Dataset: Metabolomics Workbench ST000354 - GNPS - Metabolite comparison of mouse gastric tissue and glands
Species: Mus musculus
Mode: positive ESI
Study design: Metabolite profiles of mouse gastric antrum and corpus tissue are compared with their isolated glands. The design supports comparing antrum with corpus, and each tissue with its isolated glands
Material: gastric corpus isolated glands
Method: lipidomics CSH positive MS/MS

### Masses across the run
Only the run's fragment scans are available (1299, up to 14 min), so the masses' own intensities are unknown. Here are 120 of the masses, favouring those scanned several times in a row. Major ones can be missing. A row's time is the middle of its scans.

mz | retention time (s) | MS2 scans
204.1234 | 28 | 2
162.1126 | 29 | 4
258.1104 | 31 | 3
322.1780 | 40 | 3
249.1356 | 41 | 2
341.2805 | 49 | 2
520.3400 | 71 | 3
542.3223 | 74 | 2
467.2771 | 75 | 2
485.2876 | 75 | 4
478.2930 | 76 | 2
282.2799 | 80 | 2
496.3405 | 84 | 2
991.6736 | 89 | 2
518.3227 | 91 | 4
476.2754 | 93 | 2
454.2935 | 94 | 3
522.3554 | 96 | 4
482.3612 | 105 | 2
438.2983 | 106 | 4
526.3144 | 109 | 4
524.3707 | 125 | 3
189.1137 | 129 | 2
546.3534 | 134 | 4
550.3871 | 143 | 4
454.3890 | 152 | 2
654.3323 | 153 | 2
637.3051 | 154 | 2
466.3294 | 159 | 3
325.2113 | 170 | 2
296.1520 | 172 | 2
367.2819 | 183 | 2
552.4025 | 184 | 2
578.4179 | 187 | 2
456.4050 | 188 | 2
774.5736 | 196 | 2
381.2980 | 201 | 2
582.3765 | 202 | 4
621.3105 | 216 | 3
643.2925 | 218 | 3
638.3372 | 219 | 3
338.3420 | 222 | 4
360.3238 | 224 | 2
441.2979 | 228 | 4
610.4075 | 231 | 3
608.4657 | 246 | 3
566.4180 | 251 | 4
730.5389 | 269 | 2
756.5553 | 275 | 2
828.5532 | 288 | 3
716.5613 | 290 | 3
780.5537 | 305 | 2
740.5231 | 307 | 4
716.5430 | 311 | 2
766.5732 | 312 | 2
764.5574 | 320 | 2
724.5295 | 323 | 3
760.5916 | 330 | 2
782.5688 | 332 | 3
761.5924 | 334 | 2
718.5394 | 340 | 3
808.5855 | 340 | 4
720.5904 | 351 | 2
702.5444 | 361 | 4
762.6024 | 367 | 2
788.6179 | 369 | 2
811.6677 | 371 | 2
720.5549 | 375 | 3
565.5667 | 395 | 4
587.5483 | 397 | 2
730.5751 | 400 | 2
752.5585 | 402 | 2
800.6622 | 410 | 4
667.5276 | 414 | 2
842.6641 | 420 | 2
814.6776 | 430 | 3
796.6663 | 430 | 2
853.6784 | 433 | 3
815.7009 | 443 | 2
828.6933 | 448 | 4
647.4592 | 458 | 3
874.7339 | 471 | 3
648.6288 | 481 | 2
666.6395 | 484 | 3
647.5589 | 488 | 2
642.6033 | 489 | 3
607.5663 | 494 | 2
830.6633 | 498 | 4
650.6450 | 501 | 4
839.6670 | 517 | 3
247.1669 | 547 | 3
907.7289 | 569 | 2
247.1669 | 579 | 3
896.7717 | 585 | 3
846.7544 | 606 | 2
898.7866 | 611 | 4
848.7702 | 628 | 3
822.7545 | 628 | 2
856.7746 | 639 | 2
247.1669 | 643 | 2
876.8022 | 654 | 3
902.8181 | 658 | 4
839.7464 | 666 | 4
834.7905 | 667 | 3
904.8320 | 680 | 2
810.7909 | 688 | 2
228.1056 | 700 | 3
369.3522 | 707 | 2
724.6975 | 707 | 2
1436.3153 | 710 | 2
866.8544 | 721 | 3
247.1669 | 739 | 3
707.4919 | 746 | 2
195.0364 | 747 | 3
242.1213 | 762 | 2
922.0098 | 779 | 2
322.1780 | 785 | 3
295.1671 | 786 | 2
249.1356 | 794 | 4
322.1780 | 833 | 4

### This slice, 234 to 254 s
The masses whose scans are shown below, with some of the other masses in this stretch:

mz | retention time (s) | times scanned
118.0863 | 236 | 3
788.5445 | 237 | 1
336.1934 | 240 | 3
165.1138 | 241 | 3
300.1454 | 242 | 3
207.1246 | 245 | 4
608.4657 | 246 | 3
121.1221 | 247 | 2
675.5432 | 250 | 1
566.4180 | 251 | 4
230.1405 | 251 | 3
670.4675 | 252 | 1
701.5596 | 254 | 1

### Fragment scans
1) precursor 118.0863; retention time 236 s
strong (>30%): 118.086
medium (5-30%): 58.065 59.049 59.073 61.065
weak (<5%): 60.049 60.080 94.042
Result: Composition C5H12NO2+; not identified further. Confidence 1.00.
Peaks:
118.086 = C5H12NO2+ (precursor)
61.065 = C3H9O+ loss of C2H3NO
60.080 = C3H10N+ loss of C2H2O2
59.049 = C3H7O+ loss of C2H5NO
58.065 = C3H8N+ loss of C2H4O2
Possible structures for C5H12NO2 [M]+ (probability):
methoxycarbonyl(trimethyl)azanium, COC(=O)[N+](C)(C)C, p=0.26
C[N+](C)(C)COC=O (in silico), p=0.04
other, p=0.70

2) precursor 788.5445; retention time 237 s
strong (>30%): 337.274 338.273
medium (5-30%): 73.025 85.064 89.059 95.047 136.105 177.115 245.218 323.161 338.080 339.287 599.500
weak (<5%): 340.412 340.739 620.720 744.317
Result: Ion C42H79NO10P+, likely [M+NH4]+ of C42H75O10P; structure open. Confidence 0.92. Class: Glycerophospholipids.
Peaks:
338.080 = C15H17NO6P+
337.274 = C21H37O3+
323.161 = C14H28O6P+
85.064 = C5H9O+

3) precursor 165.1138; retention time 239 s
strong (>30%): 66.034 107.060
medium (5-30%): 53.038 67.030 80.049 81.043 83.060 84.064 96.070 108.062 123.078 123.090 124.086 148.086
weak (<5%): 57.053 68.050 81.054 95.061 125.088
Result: Ion C8H13N4+, likely [M+H]+ of C8H12N4; structure open. Confidence 0.85.
Peaks:
148.086 = C8H10N3+ loss of NH3
123.078 = C6H9N3+•
107.060 = C6H7N2+ loss of C2H6N2
95.061 = C5H7N2+ loss of C3H6N2
83.060 = C4H7N2+ loss of C4H6N2
80.049 = C5H6N+ loss of C3H7N3
68.050 = C4H6N+ loss of C4H7N3
67.030 = C3H3N2+ loss of C5H10N2
66.034 = C4H4N+ loss of C4H9N3
53.038 = C4H5+
Possible structures for C8H12N4 [M+H]+ (probability):
N-[(E)-ethylideneamino]-4,6-dimethylpyrimidin-2-amine, CC=NNc1nc(C)cc(C)n1, p=0.05
N-[(Z)-ethylideneamino]-2,6-dimethylpyrimidin-4-amine, CC=NNc1cc(C)nc(C)n1, p=0.04
N'-(4,6-dimethylpyrimidin-2-yl)ethanimidamide, CC(N)=Nc1nc(C)cc(C)n1, p=0.03
other, p=0.88

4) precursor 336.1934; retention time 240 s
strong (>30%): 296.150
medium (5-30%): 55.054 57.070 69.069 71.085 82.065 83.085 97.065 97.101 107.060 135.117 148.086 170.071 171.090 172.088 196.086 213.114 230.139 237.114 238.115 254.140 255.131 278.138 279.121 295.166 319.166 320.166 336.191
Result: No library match. Formula: undetermined. Mass differences fit NH3 to 319.166. Small ions: 135.117 C10H15+, 97.101 C7H13+, 97.065 C6H9O+, 83.085 C6H11+, 82.065 C5H8N+, 71.085 C5H11+, 69.069 C5H9+, 57.070 C4H9+, 55.054 C4H7+.

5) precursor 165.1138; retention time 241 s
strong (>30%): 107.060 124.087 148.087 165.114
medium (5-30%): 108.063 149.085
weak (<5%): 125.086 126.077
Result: Composition C8H13N4+; not identified further. Confidence 1.00.
Peaks:
165.114 = C8H13N4+ (precursor)
148.087 = C8H10N3+ loss of NH3
124.087 = C6H10N3+ loss of C2H3N
107.060 = C6H7N2+ loss of C2H6N2

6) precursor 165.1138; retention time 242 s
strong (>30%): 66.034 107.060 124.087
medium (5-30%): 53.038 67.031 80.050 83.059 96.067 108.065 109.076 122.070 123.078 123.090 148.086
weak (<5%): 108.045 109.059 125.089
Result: Composition C8H13N4+; not identified further. Confidence 1.00.
Peaks:
148.086 = C8H10N3+ loss of NH3
124.087 = C6H10N3+ loss of C2H3N
123.078 = C6H9N3+•
109.076 = C6H9N2+ loss of C2H4N2
107.060 = C6H7N2+ loss of C2H6N2
83.059 = C4H7N2+ loss of C4H6N2
80.050 = C5H6N+ loss of C3H7N3
66.034 = C4H4N+ loss of C4H9N3
53.038 = C4H5+

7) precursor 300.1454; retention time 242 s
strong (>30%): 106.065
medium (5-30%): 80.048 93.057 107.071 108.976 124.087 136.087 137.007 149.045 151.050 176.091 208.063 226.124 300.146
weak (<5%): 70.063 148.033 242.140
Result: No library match. Tentative formulas, best first: C15H18N5O2+ 0.79; C14H22NO6+ 0.21. The first would be C15H17N5O2 as [M+H]+. Under C15H18N5O2+: peaks explained: 242.140 C13H16N5+, 151.050 C7H7N2O2+, 136.087 C7H10N3+, 124.087 C6H10N3+, 106.065 C7H8N+.

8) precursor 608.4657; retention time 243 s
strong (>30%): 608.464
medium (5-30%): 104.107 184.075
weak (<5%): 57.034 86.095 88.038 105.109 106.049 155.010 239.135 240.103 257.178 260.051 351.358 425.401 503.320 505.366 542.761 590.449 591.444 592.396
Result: Likely the lipid LPC 24:0 (C32H66NO7P, [M+H]+). Confidence 0.75.
Peaks:
608.464 = C32H67NO7P+ (precursor)
505.366 = C27H54O6P+
425.401 = C30H51N+•
184.075 = C12H10NO+
155.010 = C3H8O5P+
106.049 = C3H8NO3+
104.107 = C5H14NO+
57.034 = C3H5O+

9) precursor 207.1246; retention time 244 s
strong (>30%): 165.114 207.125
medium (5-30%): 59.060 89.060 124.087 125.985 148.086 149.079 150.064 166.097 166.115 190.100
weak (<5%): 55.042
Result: Ion C10H15N4O+, likely [M+H]+ of C10H14N4O; structure open. Confidence 0.82.
Peaks:
207.125 = C10H15N4O+ (precursor)
166.097 = C8H12N3O+ loss of C2H3N
165.114 = C8H13N4+ loss of C2H2O
148.086 = C8H10N3+ loss of C2H5NO
124.087 = C6H10N3+ loss of C4H5NO
59.060 = C2H7N2+

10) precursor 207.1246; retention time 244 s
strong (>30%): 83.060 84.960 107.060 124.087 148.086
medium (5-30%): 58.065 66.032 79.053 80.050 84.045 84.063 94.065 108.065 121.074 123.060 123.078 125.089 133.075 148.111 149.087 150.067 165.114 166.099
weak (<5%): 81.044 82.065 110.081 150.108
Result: Ion C10H15N4O+, likely [M+H]+ of C10H14N4O; structure open. A better scan would help confirm this. Confidence 0.80.
Peaks:
165.114 = C8H13N4+ loss of C2H2O
124.087 = C6H10N3+ loss of C4H5NO
123.078 = C6H9N3+•
107.060 = C6H7N2+
94.065 = C6H8N+
84.045 = C4H6NO+
83.060 = C4H7N2+
82.065 = C5H8N+
80.050 = C5H6N+
79.053 = C6H7+
58.065 = C3H8N+

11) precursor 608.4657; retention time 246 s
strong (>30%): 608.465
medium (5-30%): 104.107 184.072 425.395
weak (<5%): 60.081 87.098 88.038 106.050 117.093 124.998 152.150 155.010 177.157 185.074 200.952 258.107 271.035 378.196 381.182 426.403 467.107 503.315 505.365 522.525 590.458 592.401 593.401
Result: Lipid: LPC 24:0 (C32H66NO7P, [M+H]+). Branching and the place of the chain on the backbone are not determined.
Peaks:
608.465 = C32H67NO7P+ (precursor)
505.365 = C27H54O6P+
184.072 = C5H15NO4P+
155.010 = C3H8O5P+
106.050 = C3H8NO3+
104.107 = C5H14NO+
60.081 = C3H10N+

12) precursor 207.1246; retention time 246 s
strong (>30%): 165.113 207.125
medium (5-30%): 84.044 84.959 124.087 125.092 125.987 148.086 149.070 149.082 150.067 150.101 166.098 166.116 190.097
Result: Ion C10H15N4O+, likely [M+H]+ of C10H14N4O; structure open. Confidence 0.83.
Peaks:
207.125 = C10H15N4O+ (precursor)
190.097 = C10H12N3O+ loss of NH3
166.098 = C8H12N3O+ loss of C2H3N
165.113 = C8H13N4+ loss of C2H2O
149.082 = C7H9N4+ loss of C3H6O
149.070 = C8H9N2O+ loss of C2H6N2
148.086 = C8H10N3+ loss of C2H5NO
124.087 = C6H10N3+ loss of C4H5NO
84.044 = C4H6NO+

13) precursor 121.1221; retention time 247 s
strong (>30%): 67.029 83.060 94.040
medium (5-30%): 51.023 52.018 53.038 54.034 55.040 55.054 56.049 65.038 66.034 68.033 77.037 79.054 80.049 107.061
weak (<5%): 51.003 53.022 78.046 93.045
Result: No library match. Formula: undetermined.

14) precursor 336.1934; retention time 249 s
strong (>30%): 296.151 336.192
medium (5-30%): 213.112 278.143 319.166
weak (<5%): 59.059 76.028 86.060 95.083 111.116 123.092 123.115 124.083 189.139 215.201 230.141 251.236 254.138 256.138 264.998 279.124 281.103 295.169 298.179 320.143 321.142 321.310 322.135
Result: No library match. Formula: undetermined. Mass differences fit NH3 to 319.166. Small ions: 123.092 C7H11N2+, 86.060 C4H8NO+.

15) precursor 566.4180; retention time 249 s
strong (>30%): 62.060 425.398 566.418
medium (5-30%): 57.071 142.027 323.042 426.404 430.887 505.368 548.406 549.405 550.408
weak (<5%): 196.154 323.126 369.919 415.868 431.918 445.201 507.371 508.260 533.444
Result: lysophosphatidylethanolamine; LPE 24:0; C29H60NO7P; [M+H]+.
Peaks:
566.418 = C29H61NO7P+ (precursor)
548.406 = C29H59NO6P+ loss of H2O
425.398 = C27H53O3+
142.027 = C2H9NO4P+
62.060 = C2H8NO+
57.071 = C4H9+

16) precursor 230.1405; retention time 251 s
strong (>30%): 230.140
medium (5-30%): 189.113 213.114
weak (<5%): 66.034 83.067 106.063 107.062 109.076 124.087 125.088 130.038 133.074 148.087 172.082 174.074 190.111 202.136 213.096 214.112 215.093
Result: Composition C12H16N5+; not identified further. A better scan would help confirm this. Confidence 0.97.
Peaks:
230.140 = C12H16N5+ (precursor)
213.114 = C12H13N4+ loss of NH3
189.113 = C10H13N4+ loss of C2H3N
148.087 = C8H10N3+ loss of C4H6N2
124.087 = C6H10N3+
109.076 = C6H9N2+
66.034 = C4H4N+

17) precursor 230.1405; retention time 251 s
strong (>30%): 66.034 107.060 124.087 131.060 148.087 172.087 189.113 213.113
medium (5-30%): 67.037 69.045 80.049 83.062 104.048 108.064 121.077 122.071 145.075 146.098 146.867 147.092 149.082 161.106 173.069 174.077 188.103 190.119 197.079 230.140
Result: Composition C12H16N5+; not identified further. Confidence 0.99.
Peaks:
230.140 = C12H16N5+ (precursor)
213.113 = C12H13N4+ loss of NH3
189.113 = C10H13N4+ loss of C2H3N
174.077 = C8H8N5+ loss of C4H8
172.087 = C10H10N3+ loss of C2H6N2
149.082 = C7H9N4+ loss of C5H7N
148.087 = C8H10N3+ loss of C4H6N2
147.092 = C9H11N2+ loss of C3H5N3
145.075 = C9H9N2+ loss of C3H7N3
131.060 = C8H7N2+ loss of C4H9N3
124.087 = C6H10N3+
122.071 = C6H8N3+
107.060 = C6H7N2+
80.049 = C5H6N+
69.045 = C3H5N2+
66.034 = C4H4N+

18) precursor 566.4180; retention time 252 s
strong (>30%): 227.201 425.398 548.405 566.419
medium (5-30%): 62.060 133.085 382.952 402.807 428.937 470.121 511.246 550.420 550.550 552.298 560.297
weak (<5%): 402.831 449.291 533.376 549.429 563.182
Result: lysophosphatidylethanolamine; LPE 24:0; C29H60NO7P; [M+H]+.
Peaks:
566.419 = C29H61NO7P+ (precursor)
425.398 = C27H53O3+
227.201 = C14H27O2+
62.060 = C2H8NO+

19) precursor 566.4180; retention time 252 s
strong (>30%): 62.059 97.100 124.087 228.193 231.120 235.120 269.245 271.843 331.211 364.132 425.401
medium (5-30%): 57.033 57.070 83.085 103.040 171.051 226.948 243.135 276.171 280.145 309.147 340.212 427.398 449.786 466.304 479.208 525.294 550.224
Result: Lipid: LPE 24:0 (C29H60NO7P, [M+H]+).
Peaks:
309.147 = C13H26O6P+
276.171 = C17H24O3+•
243.135 = C9H24O5P+
235.120 = C13H17NO3+•
97.100 = C7H13+
83.085 = C6H11+
62.059 = C2H8NO+
57.070 = C4H9+
57.033 = C3H5O+

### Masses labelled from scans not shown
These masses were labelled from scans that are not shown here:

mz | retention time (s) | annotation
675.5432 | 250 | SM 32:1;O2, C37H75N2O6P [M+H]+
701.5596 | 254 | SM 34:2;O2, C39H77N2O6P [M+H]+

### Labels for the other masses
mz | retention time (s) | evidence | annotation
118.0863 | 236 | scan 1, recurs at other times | C5H12NO2+ (perhaps background, or a peak's tail)
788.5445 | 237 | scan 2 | probably C42H75O10P [M+NH4]+
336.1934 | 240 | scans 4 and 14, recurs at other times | not assigned (perhaps background, or a peak's tail)
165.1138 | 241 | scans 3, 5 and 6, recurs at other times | probably C8H12N4 [M+H]+ (perhaps background, or a peak's tail)
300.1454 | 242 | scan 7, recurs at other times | not assigned (perhaps background, or a peak's tail)
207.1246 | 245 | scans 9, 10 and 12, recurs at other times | probably C10H14N4O [M+H]+ (perhaps background, or a peak's tail)
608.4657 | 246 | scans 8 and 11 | likely LPC 24:0, C32H66NO7P [M+H]+
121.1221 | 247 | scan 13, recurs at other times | not assigned (perhaps background, or a peak's tail)
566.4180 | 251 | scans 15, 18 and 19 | LPE 24:0, C29H60NO7P [M+H]+
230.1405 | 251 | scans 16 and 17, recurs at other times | probably C12H16N5+ (perhaps background, or a peak's tail)
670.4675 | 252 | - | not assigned